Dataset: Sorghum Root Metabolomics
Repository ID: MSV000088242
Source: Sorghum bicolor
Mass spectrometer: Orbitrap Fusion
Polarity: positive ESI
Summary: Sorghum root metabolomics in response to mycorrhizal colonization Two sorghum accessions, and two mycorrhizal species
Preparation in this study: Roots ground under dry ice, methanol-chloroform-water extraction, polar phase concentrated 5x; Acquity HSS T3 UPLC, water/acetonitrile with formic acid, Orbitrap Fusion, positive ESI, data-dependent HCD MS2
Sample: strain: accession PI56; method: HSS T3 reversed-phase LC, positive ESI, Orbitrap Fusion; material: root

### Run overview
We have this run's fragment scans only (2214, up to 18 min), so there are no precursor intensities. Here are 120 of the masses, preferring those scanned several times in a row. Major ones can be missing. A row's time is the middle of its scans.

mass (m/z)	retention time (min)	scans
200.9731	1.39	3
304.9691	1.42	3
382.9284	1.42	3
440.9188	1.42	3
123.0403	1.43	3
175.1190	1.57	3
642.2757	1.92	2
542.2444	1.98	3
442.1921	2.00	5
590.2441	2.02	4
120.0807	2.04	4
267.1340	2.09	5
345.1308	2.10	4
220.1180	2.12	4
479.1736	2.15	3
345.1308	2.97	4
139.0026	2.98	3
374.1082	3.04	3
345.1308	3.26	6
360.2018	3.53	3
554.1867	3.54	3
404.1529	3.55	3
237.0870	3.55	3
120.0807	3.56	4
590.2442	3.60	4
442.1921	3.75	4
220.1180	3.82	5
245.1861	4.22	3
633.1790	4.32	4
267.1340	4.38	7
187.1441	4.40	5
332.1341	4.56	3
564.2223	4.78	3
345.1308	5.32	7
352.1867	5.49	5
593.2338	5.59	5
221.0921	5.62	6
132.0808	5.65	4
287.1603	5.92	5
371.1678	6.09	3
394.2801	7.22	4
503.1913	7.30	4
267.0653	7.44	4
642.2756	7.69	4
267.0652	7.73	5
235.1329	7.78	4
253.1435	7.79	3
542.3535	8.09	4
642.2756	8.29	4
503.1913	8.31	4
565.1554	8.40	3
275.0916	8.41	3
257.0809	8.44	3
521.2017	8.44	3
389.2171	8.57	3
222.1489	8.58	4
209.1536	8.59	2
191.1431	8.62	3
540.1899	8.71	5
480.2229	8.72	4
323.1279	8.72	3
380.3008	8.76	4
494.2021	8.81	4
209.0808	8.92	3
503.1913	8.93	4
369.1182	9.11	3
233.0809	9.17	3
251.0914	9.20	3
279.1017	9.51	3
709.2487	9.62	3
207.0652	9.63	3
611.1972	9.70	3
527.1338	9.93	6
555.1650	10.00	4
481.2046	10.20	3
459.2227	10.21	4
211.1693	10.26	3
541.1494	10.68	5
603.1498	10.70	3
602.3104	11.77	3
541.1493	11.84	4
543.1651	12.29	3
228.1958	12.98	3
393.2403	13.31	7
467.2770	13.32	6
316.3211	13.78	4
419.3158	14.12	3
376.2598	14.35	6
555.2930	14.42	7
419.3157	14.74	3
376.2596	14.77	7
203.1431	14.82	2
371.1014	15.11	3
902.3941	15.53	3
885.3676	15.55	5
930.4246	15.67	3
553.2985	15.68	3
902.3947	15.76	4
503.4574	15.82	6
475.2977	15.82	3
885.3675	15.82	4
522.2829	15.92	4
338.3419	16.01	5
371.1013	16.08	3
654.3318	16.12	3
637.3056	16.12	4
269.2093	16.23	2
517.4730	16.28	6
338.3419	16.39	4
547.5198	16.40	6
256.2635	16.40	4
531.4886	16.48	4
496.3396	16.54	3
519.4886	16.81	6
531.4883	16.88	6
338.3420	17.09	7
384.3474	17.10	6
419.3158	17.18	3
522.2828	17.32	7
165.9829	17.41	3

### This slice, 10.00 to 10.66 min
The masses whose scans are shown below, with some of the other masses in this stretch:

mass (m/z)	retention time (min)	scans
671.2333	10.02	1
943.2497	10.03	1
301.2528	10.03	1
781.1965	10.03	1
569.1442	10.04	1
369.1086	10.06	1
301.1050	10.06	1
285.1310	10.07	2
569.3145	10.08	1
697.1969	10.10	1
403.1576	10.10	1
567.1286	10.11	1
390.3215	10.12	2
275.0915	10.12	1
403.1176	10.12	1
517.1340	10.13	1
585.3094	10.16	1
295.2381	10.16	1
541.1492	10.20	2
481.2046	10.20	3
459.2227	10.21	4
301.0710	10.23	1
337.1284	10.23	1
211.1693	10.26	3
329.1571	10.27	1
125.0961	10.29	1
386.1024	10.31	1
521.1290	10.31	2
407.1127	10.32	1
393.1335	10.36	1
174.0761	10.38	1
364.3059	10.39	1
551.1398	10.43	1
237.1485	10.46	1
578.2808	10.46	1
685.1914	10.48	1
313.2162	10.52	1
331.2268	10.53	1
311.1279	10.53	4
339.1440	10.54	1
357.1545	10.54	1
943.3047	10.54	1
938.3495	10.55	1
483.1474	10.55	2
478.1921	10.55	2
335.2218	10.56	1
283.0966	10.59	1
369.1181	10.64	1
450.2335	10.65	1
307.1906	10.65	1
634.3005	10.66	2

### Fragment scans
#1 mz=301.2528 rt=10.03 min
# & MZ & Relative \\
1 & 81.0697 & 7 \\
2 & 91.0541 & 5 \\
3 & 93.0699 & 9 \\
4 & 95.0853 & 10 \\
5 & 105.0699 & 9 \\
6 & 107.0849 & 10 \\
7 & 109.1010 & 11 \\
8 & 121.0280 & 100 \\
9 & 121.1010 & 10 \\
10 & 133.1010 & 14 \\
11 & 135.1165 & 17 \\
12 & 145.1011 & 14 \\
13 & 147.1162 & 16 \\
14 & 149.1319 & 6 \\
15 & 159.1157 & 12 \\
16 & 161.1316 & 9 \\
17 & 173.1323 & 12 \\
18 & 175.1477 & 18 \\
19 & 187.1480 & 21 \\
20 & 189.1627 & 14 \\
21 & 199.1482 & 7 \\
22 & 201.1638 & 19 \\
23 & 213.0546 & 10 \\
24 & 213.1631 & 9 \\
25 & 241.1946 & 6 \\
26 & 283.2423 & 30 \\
Ion formula C21H33O+; adduct and structure open.
Peak assignments:
  81.0697 C6H9+
  91.0541 C7H7+
  93.0699 C7H9+
  95.0853 C7H11+
  105.0699 C8H9+
  107.0849 C8H11+
  109.1010 C8H13+
  121.1010 C9H13+
  133.1010 C10H13+
  135.1165 C10H15+
  145.1011 C11H13+
  147.1162 C11H15+
  149.1319 C11H17+
  159.1157 C12H15+
  161.1316 C12H17+
  173.1323 C13H17+
  175.1477 C13H19+
  187.1480 C14H19+
  189.1627 C14H21+
  199.1482 C15H19+
  201.1638 C15H21+
  213.1631 C16H21+ (C5H12O lost)
  241.1946 C18H25+ (C3H8O lost)
Possible structures for C21H32O [M+H]+ (probability):
  Allylestrenol, C=CCC1(O)CCC2C3CCC4=CCCCC4C3CCC21C, p=23%
  henicosa-6,9,12,15,18-pentaen-2-one, CCC=CCC=CCC=CCC=CCC=CCCCC(C)=O, p=13%
  henicosa-3,6,8,12,15,18-hexaen-10-ol, CCC=CCC=CC=CC(O)CC=CCC=CCC=CCC, p=4%
  not listed, p=60%

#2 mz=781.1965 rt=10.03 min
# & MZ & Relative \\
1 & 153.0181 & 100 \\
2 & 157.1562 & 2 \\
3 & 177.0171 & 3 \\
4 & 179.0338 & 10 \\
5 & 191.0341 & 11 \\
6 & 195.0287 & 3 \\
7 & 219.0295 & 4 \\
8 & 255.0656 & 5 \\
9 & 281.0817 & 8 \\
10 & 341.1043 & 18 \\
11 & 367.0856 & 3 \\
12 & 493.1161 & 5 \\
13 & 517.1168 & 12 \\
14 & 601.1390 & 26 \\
Ion formula probably C38H37O18+.
Peak assignments:
  153.0181 C7H5O4+
  179.0338 C9H7O4+
  191.0341 C10H7O4+
  493.1161 C19H25O15+
  517.1168 C21H25O15+
  601.1390 C25H29O17+

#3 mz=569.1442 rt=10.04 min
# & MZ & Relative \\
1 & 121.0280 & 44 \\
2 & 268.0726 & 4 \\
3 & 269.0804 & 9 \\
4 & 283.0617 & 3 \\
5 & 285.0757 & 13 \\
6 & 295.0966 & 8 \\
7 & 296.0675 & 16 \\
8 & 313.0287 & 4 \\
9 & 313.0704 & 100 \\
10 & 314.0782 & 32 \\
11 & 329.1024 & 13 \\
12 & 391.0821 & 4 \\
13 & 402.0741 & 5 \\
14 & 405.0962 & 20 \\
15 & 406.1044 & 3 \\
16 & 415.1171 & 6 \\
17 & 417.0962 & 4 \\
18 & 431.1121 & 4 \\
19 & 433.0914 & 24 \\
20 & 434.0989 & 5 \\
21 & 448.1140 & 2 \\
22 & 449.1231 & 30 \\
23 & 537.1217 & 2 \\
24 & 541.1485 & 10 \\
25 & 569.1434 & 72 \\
Ion formula probably C32H25O10+.
Peak assignments:
  121.0280 C7H5O2+
  269.0804 C16H13O4+
  285.0757 C16H13O5+
  295.0966 C18H15O4+
  296.0675 C17H12O5+•
  313.0704 C17H13O6+
  314.0782 C17H14O6+•
  405.0962 C23H17O7+
  415.1171 C25H19O6+
  417.0962 C24H17O7+
  433.0914 C24H17O8+
  541.1485 C31H25O9+ (CO lost)
  569.1434 precursor

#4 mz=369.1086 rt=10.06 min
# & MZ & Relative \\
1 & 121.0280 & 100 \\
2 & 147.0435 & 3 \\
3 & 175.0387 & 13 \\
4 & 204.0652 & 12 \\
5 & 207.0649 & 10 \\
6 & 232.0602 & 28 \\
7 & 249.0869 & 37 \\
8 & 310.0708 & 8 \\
Ranked ion formulas (unconfirmed): C19H17N2O6+ 0.69. Top candidate: [M+H]+ of C19H16N2O6. Under C19H17N2O6+: peaks explained: 310.0708 C17H12NO5+, 249.0869 C12H13N2O4+, 232.0602 C12H10NO4+, 207.0649 C11H11O4+, 204.0652 C11H10NO3+, 175.0387 C10H7O3+, 121.0280 C7H5O2+. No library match.

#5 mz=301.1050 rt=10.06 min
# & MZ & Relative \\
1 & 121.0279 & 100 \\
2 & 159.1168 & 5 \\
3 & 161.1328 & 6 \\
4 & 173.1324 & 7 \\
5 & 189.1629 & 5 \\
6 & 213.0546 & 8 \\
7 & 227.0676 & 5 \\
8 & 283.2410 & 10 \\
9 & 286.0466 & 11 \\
Small ions: 173.1324 C13H17+, 159.1168 C12H15+. No formula scored well. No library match.

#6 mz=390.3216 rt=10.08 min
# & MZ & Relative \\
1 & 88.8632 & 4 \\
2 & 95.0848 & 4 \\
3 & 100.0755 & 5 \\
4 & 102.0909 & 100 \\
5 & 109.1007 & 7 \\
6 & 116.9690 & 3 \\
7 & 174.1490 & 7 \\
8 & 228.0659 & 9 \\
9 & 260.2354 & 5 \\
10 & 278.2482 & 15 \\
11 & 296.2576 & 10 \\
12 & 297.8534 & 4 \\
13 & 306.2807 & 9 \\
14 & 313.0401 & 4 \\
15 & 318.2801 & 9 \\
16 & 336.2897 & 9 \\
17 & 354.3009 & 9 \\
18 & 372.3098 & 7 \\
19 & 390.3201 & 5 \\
Ion C21H44NO5+, likely [M+H]+ of C21H43NO5; structure open.
Peak assignments:
  95.0848 C7H11+
  100.0755 C5H10NO+
  102.0909 C5H12NO+
  109.1007 C8H13+
  174.1490 C9H20NO2+
  296.2576 C18H34NO2+
  336.2897 C21H38NO2+ (3 H2O lost)
  372.3098 C21H42NO4+ (H2O lost)
  390.3201 precursor

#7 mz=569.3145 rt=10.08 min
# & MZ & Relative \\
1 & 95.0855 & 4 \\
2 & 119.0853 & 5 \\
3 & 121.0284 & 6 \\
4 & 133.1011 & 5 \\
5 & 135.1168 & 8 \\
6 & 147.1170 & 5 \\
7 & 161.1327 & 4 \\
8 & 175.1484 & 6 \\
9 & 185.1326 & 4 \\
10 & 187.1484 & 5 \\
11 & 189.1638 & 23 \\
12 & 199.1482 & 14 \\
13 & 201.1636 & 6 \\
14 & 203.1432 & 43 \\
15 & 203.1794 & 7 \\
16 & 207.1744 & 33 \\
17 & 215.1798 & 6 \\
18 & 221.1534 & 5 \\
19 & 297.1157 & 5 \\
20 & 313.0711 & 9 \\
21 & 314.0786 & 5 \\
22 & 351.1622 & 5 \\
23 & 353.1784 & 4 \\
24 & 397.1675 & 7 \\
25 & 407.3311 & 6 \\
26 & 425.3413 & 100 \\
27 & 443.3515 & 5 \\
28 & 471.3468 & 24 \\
Ion C30H49O8S+, likely [M+H]+ of C30H48O8S; structure open.
Peak assignments:
  119.0853 C9H11+
  121.0284 C7H5O2+
  133.1011 C10H13+
  135.1168 C10H15+
  147.1170 C11H15+
  161.1327 C12H17+
  175.1484 C13H19+
  185.1326 C14H17+
  187.1484 C14H19+
  189.1638 C14H21+
  199.1482 C15H19+
  201.1636 C15H21+
  203.1432 C14H19O+
  203.1794 C15H23+
  207.1744 C14H23O+
  215.1798 C16H23+
  221.1534 C14H21O2+
  351.1622 C19H27O4S+
  397.1675 C20H29O6S+
  425.3413 C29H45O2+
  443.3515 C29H47O3+
  471.3468 C30H47O4+ (H2O4S lost)

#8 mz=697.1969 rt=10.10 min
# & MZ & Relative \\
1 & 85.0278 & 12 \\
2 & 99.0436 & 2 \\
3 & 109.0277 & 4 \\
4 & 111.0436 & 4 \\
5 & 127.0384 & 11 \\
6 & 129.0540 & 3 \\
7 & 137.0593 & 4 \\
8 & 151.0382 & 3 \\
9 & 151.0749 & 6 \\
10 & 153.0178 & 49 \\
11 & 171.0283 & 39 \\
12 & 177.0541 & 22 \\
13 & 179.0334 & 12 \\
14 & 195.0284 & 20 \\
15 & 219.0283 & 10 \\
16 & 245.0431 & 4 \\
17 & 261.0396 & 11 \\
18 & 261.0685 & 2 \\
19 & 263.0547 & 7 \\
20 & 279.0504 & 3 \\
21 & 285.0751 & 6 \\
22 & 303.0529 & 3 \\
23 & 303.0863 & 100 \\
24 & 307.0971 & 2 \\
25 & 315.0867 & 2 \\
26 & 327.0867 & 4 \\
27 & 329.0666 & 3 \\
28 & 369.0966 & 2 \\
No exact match. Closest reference: Hesperidin, COc1ccc(C2CC(=O)c3c(O)cc(OC4OC(COC5OC(C)C(O)C(O)C5O)C(O)C(O)C4O)cc3O2)cc1O ([M+H]+ 611.1970), shifted by +86.0004 (+C3H2O3). Ion C31H37O18+, neutral C31H36O18. The link is tentative.
Peak assignments:
  85.0278 C4H5O2+
  99.0436 C5H7O2+
  111.0436 C6H7O2+
  129.0540 C6H9O3+
  137.0593 C8H9O2+
  151.0749 C9H11O2+
  153.0178 C7H5O4+
  171.0283 C7H7O5+
  177.0541 C10H9O3+
  179.0334 C9H7O4+
  195.0284 C9H7O5+
  219.0283 C11H7O5+
  245.0431 C13H9O5+
  261.0396 C13H9O6+
  263.0547 C13H11O6+
  285.0751 C16H13O5+
  303.0863 C16H15O6+

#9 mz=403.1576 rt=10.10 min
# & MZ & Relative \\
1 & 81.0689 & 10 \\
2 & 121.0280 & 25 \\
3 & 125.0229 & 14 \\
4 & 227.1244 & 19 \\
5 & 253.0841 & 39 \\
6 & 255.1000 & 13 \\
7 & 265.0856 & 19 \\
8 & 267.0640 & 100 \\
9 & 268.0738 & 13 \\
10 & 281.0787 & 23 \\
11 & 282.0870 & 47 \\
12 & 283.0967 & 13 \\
Precursor loses C6H8O6 to 227.1244. Small ions: 125.0229 C6H5O3+. No formula scored well. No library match.

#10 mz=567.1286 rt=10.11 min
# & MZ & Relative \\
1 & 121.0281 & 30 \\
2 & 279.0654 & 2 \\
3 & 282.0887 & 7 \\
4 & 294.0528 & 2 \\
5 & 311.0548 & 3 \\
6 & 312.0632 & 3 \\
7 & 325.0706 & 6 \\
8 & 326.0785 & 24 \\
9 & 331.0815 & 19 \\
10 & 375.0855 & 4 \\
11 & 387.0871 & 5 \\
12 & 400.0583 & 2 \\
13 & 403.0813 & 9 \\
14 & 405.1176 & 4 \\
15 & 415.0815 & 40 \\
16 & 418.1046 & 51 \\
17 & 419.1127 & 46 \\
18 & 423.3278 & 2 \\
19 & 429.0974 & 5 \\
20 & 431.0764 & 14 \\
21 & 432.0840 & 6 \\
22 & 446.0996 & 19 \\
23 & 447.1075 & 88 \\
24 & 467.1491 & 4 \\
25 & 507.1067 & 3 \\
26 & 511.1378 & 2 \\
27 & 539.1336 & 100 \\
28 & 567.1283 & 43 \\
Ion C32H23O10+, likely [M+H]+ of C32H22O10; structure open.
Peak assignments:
  121.0281 C7H5O2+
  325.0706 C18H13O6+
  326.0785 C18H14O6+•
  418.1046 C24H18O7+•
  446.0996 C25H18O8+•
  539.1336 C31H23O9+ (CO lost)
  567.1283 precursor

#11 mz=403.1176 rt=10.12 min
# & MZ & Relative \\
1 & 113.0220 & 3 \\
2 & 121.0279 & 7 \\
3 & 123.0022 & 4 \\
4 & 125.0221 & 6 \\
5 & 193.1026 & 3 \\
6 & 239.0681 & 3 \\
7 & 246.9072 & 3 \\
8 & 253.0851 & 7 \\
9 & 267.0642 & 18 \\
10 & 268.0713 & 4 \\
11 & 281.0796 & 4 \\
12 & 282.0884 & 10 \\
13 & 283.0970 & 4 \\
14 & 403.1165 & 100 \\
Ion formula probably C24H19O6+.
Peak assignments:
  113.0220 C5H5O3+
  121.0279 C7H5O2+
  125.0221 C6H5O3+
  253.0851 C16H13O3+
  267.0642 C16H11O4+
  268.0713 C16H12O4+•
  281.0796 C17H13O4+
  282.0884 C17H14O4+•
  403.1165 precursor

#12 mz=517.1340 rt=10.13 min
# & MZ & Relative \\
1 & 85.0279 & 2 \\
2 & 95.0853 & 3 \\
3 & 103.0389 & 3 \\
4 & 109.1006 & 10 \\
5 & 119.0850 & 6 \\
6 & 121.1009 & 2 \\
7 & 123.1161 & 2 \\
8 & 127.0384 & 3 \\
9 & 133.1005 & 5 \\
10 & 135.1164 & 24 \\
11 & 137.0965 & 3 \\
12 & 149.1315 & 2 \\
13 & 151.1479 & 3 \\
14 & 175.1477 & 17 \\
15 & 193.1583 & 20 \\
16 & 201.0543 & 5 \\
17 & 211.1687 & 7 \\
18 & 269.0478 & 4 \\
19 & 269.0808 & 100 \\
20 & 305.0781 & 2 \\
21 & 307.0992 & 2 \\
Tentatively 6'-Malonyl Ononin, COc1ccc(-c2coc3cc(OC4OC(COC(=O)CC(=O)O)C(O)C(O)C4O)ccc3c2=O)cc1 or a related isomer (C25H24O12, [M+H]+).
Peak assignments:
  109.1006 C8H13+
  119.0850 C9H11+
  133.1005 C10H13+
  135.1164 C10H15+
  175.1477 C13H19+
  201.0543 C12H9O3+
  269.0808 C16H13O4+
Possible structures for C25H24O12 [M+H]+ (probability):
  6'-Malonyl Ononin, COc1ccc(-c2coc3cc(OC4OC(COC(=O)CC(=O)O)C(O)C(O)C4O)ccc3c2=O)cc1, p=13%
  not listed, p=87%

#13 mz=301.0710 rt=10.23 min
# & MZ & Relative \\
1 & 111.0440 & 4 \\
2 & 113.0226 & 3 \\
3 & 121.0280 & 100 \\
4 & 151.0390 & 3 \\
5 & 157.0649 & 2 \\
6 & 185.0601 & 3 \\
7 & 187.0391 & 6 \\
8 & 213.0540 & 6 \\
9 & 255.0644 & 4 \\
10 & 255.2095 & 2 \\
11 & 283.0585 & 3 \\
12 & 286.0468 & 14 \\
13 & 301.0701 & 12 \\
Ion formula C16H13O6+; adduct and structure open.
Peak assignments:
  121.0280 C7H5O2+
  187.0391 C11H7O3+
  213.0540 C13H9O3+ (C3H4O3 lost)
  255.0644 C15H11O4+ (CH2O2 lost)
  286.0468 C15H10O6+•
  301.0701 precursor

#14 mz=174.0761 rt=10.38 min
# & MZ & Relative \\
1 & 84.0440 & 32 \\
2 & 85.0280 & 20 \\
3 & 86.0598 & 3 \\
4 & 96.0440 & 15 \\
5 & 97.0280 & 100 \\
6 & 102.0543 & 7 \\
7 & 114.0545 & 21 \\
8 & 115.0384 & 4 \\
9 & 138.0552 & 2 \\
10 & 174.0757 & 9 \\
Ion formula C7H12NO4+; adduct and structure open.
Peak assignments:
  84.0440 C4H6NO+ (C3H6O3 lost)
  85.0280 C4H5O2+ (C3H7NO2 lost)
  96.0440 C5H6NO+ (C2H6O3 lost)
  97.0280 C5H5O2+ (C2H7NO2 lost)
  102.0543 C4H8NO2+ (C3H4O2 lost)
  114.0545 C5H8NO2+ (C2H4O2 lost)
  115.0384 C5H7O3+ (C2H5NO lost)
  174.0757 precursor

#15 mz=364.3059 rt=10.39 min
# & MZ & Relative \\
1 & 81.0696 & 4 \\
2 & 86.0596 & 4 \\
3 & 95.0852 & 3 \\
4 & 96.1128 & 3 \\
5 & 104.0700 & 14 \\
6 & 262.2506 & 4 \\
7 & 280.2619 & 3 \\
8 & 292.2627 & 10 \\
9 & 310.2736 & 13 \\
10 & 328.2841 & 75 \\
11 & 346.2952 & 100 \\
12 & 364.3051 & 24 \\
Ion C19H42NO5+, likely [M+H]+ of C19H41NO5; structure open.
Peak assignments:
  86.0596 C4H8NO+
  104.0700 C4H10NO2+
  292.2627 C19H34NO+
  310.2736 C19H36NO2+ (3 H2O lost)
  328.2841 C19H38NO3+ (2 H2O lost)
  346.2952 C19H40NO4+ (H2O lost)
  364.3051 precursor
Possible structures for C19H41NO5 [M+H]+ (probability):
  1-amino-11,15-dimethylheptadeca-2,4,5,13,14-pentol, CCC(C)C(O)C(O)CC(C)CCCCCC(O)C(O)CC(O)CN, p=13%
  not listed, p=87%

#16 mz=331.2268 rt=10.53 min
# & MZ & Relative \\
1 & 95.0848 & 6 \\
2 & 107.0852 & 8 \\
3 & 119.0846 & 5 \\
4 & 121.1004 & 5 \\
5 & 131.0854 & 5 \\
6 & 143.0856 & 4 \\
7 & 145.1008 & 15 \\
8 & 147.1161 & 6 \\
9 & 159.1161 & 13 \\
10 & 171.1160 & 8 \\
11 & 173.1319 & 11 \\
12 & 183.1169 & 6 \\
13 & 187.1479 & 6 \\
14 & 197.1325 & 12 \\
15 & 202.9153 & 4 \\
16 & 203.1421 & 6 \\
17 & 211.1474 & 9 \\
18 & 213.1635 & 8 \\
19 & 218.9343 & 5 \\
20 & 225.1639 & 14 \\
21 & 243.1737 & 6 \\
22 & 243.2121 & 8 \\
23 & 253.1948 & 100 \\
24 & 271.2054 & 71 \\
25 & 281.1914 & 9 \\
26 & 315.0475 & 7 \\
Level 3: related to the [M+H]+ ion of androstanedione, CC12CCC3C(CCC4CC(=O)CCC43C)C1CCC2=O, with +C2H2O (+42.0106 Da). Likely C21H30O3, observed as [M+H]+. Treat the relationship as a lead only.
Peak assignments:
  95.0848 C7H11+
  107.0852 C8H11+
  119.0846 C9H11+
  121.1004 C9H13+
  131.0854 C10H11+
  145.1008 C11H13+
  147.1161 C11H15+
  159.1161 C12H15+
  171.1160 C13H15+
  173.1319 C13H17+
  183.1169 C14H15+
  187.1479 C14H19+
  197.1325 C15H17+
  203.1421 C14H19O+
  211.1474 C16H19+
  213.1635 C16H21+
  243.1737 C17H23O+ (C4H8O2 lost)
  253.1948 C19H25+ (C2H6O3 lost)
  271.2054 C19H27O+ (C2H4O2 lost)

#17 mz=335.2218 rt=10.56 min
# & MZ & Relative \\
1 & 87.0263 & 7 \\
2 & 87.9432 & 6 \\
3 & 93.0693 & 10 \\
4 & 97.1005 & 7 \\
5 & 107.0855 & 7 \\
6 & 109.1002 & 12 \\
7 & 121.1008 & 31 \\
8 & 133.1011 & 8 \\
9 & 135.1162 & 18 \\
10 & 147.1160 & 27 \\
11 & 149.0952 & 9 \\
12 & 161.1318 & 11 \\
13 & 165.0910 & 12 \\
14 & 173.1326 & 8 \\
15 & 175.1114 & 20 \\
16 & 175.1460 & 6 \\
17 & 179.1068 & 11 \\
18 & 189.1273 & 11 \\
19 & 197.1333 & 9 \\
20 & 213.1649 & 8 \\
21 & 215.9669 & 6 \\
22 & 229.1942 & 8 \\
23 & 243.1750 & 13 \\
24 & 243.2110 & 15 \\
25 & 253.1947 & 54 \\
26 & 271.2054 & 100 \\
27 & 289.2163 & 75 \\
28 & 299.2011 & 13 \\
Ion C20H31O4+, likely [M+H]+ of C20H30O4; structure open.
Peak assignments:
  93.0693 C7H9+
  97.1005 C7H13+
  107.0855 C8H11+
  109.1002 C8H13+
  121.1008 C9H13+
  133.1011 C10H13+
  135.1162 C10H15+
  147.1160 C11H15+
  149.0952 C10H13O+
  161.1318 C12H17+
  165.0910 C10H13O2+
  173.1326 C13H17+
  175.1114 C12H15O+
  179.1068 C11H15O2+
  189.1273 C13H17O+
  229.1942 C17H25+
  243.2110 C18H27+ (C2H4O4 lost)
  253.1947 C19H25+
  271.2054 C19H27O+ (CH2O2 + H2O lost)
  289.2163 C19H29O2+ (CH2O2 lost)
Possible structures for C20H30O4 [M+H]+ (probability):
  C=CC1(C)CC(O)C2(CCC3C(C)(C(=O)O)CCCC3(C)C2=O)C1, p=11%
  8alpha-8-Hydroxy-12-oxo-13-abieten-18-oic acid, CC(C)C1=CC2(O)CCC3C(C)(C(=O)O)CCCC3(C)C2CC1=O, p=5%
  CC1C(=O)C23CCC4C(C)(C(=O)O)CCCC4(C)C2(O)CCC1C3, p=4%
  not listed, p=80%

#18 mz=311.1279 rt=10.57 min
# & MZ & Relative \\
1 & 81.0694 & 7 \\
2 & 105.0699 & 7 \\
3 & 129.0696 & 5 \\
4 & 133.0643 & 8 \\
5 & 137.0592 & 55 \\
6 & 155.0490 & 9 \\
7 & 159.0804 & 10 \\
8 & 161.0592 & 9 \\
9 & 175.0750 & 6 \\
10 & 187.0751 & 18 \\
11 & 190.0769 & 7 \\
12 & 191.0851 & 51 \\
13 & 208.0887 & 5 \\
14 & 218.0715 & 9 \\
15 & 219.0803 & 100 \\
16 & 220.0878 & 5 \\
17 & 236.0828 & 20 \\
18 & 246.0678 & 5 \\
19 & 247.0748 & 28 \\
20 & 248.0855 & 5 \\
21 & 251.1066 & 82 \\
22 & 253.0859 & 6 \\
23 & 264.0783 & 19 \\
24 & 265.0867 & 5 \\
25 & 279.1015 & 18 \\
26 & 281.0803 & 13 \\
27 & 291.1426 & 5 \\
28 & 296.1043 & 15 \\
Ion formula C19H19O4+; adduct and structure open.
Peak assignments:
  81.0694 C6H9+
  105.0699 C8H9+
  129.0696 C10H9+
  133.0643 C9H9O+
  137.0592 C8H9O2+
  155.0490 C11H7O+
  159.0804 C11H11O+
  161.0592 C10H9O2+
  175.0750 C11H11O2+
  187.0751 C12H11O2+
  191.0851 C15H11+
  219.0803 C16H11O+ (C3H8O3 lost)
  236.0828 C16H12O2+•
  247.0748 C17H11O2+
  251.1066 C17H15O2+ (C2H4O2 lost)
  253.0859 C16H13O3+ (C3H6O lost)
  264.0783 C17H12O3+•
  279.1015 C18H15O3+ (CH4O lost)
  281.0803 C17H13O4+ (C2H6 lost)
  296.1043 C18H16O4+•

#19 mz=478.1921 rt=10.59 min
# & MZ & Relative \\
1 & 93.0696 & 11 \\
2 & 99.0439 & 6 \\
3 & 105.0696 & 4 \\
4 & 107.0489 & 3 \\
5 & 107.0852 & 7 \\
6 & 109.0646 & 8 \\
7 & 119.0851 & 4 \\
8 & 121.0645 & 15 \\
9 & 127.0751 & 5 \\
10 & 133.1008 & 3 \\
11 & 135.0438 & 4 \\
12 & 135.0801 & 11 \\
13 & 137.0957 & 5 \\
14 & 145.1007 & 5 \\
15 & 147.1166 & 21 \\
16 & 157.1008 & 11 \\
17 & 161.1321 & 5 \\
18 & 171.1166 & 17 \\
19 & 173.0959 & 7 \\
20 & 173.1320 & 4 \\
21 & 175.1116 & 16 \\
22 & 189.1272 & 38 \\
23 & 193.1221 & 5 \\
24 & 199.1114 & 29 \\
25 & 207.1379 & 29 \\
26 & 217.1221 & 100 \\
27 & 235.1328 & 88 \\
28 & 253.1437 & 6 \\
Ion formula probably C20H32NO12+.
Peak assignments:
  93.0696 C7H9+
  99.0439 C5H7O2+
  107.0852 C8H11+
  109.0646 C7H9O+
  119.0851 C9H11+
  121.0645 C8H9O+
  127.0751 C7H11O2+
  135.0438 C8H7O2+
  135.0801 C9H11O+
  137.0957 C9H13O+
  145.1007 C11H13+
  147.1166 C11H15+
  157.1008 C12H13+
  161.1321 C12H17+
  171.1166 C13H15+
  173.0959 C12H13O+
  173.1320 C13H17+
  175.1116 C12H15O+
  189.1272 C13H17O+
  193.1221 C12H17O2+
  199.1114 C14H15O+
  207.1379 C13H19O2+
  217.1221 C14H17O2+
  235.1328 C14H19O3+
  253.1437 C14H21O4+

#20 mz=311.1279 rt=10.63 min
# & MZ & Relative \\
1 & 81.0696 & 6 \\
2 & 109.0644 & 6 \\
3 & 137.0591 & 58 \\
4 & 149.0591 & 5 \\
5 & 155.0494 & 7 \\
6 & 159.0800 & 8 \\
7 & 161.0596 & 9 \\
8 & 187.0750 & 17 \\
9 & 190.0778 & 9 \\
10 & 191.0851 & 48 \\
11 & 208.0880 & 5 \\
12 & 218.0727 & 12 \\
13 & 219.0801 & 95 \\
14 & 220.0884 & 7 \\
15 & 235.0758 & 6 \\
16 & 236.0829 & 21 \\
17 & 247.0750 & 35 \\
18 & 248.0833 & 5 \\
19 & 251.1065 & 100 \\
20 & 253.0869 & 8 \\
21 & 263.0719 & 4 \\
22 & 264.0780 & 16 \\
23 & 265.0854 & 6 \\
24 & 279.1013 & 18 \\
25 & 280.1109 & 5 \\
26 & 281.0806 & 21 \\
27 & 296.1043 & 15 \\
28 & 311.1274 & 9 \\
Ion formula C19H19O4+; adduct and structure open.
Peak assignments:
  81.0696 C6H9+
  109.0644 C7H9O+
  137.0591 C8H9O2+
  149.0591 C9H9O2+
  155.0494 C11H7O+
  159.0800 C11H11O+
  161.0596 C10H9O2+
  187.0750 C12H11O2+
  191.0851 C15H11+
  218.0727 C16H10O+•
  219.0801 C16H11O+ (C3H8O3 lost)
  236.0829 C16H12O2+•
  247.0750 C17H11O2+
  251.1065 C17H15O2+ (C2H4O2 lost)
  264.0780 C17H12O3+•
  265.0854 C17H13O3+ (C2H6O lost)
  279.1013 C18H15O3+ (CH4O lost)
  281.0806 C17H13O4+ (C2H6 lost)
  296.1043 C18H16O4+•
  311.1274 precursor

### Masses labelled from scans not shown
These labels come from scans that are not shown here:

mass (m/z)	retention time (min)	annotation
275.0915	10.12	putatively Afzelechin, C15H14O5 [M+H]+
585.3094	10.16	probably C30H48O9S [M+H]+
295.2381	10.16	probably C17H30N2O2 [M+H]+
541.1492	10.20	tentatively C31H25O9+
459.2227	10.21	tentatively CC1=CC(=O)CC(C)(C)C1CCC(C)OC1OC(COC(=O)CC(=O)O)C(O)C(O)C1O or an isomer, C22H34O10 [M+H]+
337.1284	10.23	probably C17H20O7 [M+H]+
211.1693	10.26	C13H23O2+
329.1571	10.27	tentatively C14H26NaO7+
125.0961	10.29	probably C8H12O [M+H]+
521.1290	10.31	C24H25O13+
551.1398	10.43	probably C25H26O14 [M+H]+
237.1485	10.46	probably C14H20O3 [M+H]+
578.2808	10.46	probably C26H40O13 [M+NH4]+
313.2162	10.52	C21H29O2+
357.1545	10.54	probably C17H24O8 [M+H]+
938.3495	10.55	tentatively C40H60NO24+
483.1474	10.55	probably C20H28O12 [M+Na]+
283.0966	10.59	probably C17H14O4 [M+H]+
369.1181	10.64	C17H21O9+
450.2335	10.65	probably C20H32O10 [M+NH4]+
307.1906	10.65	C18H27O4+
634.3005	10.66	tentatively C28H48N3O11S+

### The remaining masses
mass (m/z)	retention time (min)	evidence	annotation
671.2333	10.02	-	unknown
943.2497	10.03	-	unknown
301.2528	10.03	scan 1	C21H33O+
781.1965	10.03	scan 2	tentatively C38H37O18+
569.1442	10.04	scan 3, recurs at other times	tentatively C32H25O10+ (perhaps background, or a peak's tail)
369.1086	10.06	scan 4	unknown
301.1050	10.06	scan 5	unknown
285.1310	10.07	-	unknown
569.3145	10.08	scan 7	probably C30H48O8S [M+H]+
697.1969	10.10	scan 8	probably C31H36O18 [M+H]+
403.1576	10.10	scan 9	unknown
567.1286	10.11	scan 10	probably C32H22O10 [M+H]+
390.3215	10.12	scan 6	probably C21H43NO5 [M+H]+
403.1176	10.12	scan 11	tentatively C24H19O6+
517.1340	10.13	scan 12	tentatively 6'-Malonyl Ononin or an isomer, C25H24O12 [M+H]+
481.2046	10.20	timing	probably [M+Na]+ of the molecule that gives 459.2227 (C22H34O10)
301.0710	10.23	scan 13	C16H13O6+
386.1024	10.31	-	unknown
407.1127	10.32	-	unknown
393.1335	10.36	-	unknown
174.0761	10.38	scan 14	C7H12NO4+
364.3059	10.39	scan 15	probably C19H41NO5 [M+H]+
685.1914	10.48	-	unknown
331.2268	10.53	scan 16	probably C21H30O3 [M+H]+
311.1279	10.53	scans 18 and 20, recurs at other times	C19H19O4+ (perhaps background, or a peak's tail)
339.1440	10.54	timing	probably [M+H-H2O]+ of the molecule that gives 357.1545 (C17H24O8)
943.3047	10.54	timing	probably [2M+Na]+ of the molecule that gives 483.1474 (C20H28O12)
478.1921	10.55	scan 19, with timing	probably [M+NH4]+ of the molecule that gives 483.1474 (C20H28O12)
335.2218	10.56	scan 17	probably C20H30O4 [M+H]+

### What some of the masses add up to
- At 10.21 min, 2 masses probably come from one molecule, tentatively CC1=CC(=O)CC(C)(C)C1CCC(C)OC1OC(COC(=O)CC(=O)O)C(O)C(O)C1O or an isomer (C22H34O10): 459.2227 [M+H]+ and 481.2046 [M+Na]+.
- At 10.54 min, 2 masses probably come from one molecule, C17H24O8: 357.1545 [M+H]+ and 339.1440 [M+H-H2O]+.
- At 10.55 min, 3 masses probably come from one molecule, C20H28O12: 483.1474 [M+Na]+, 478.1921 [M+NH4]+ and 943.3047 [2M+Na]+.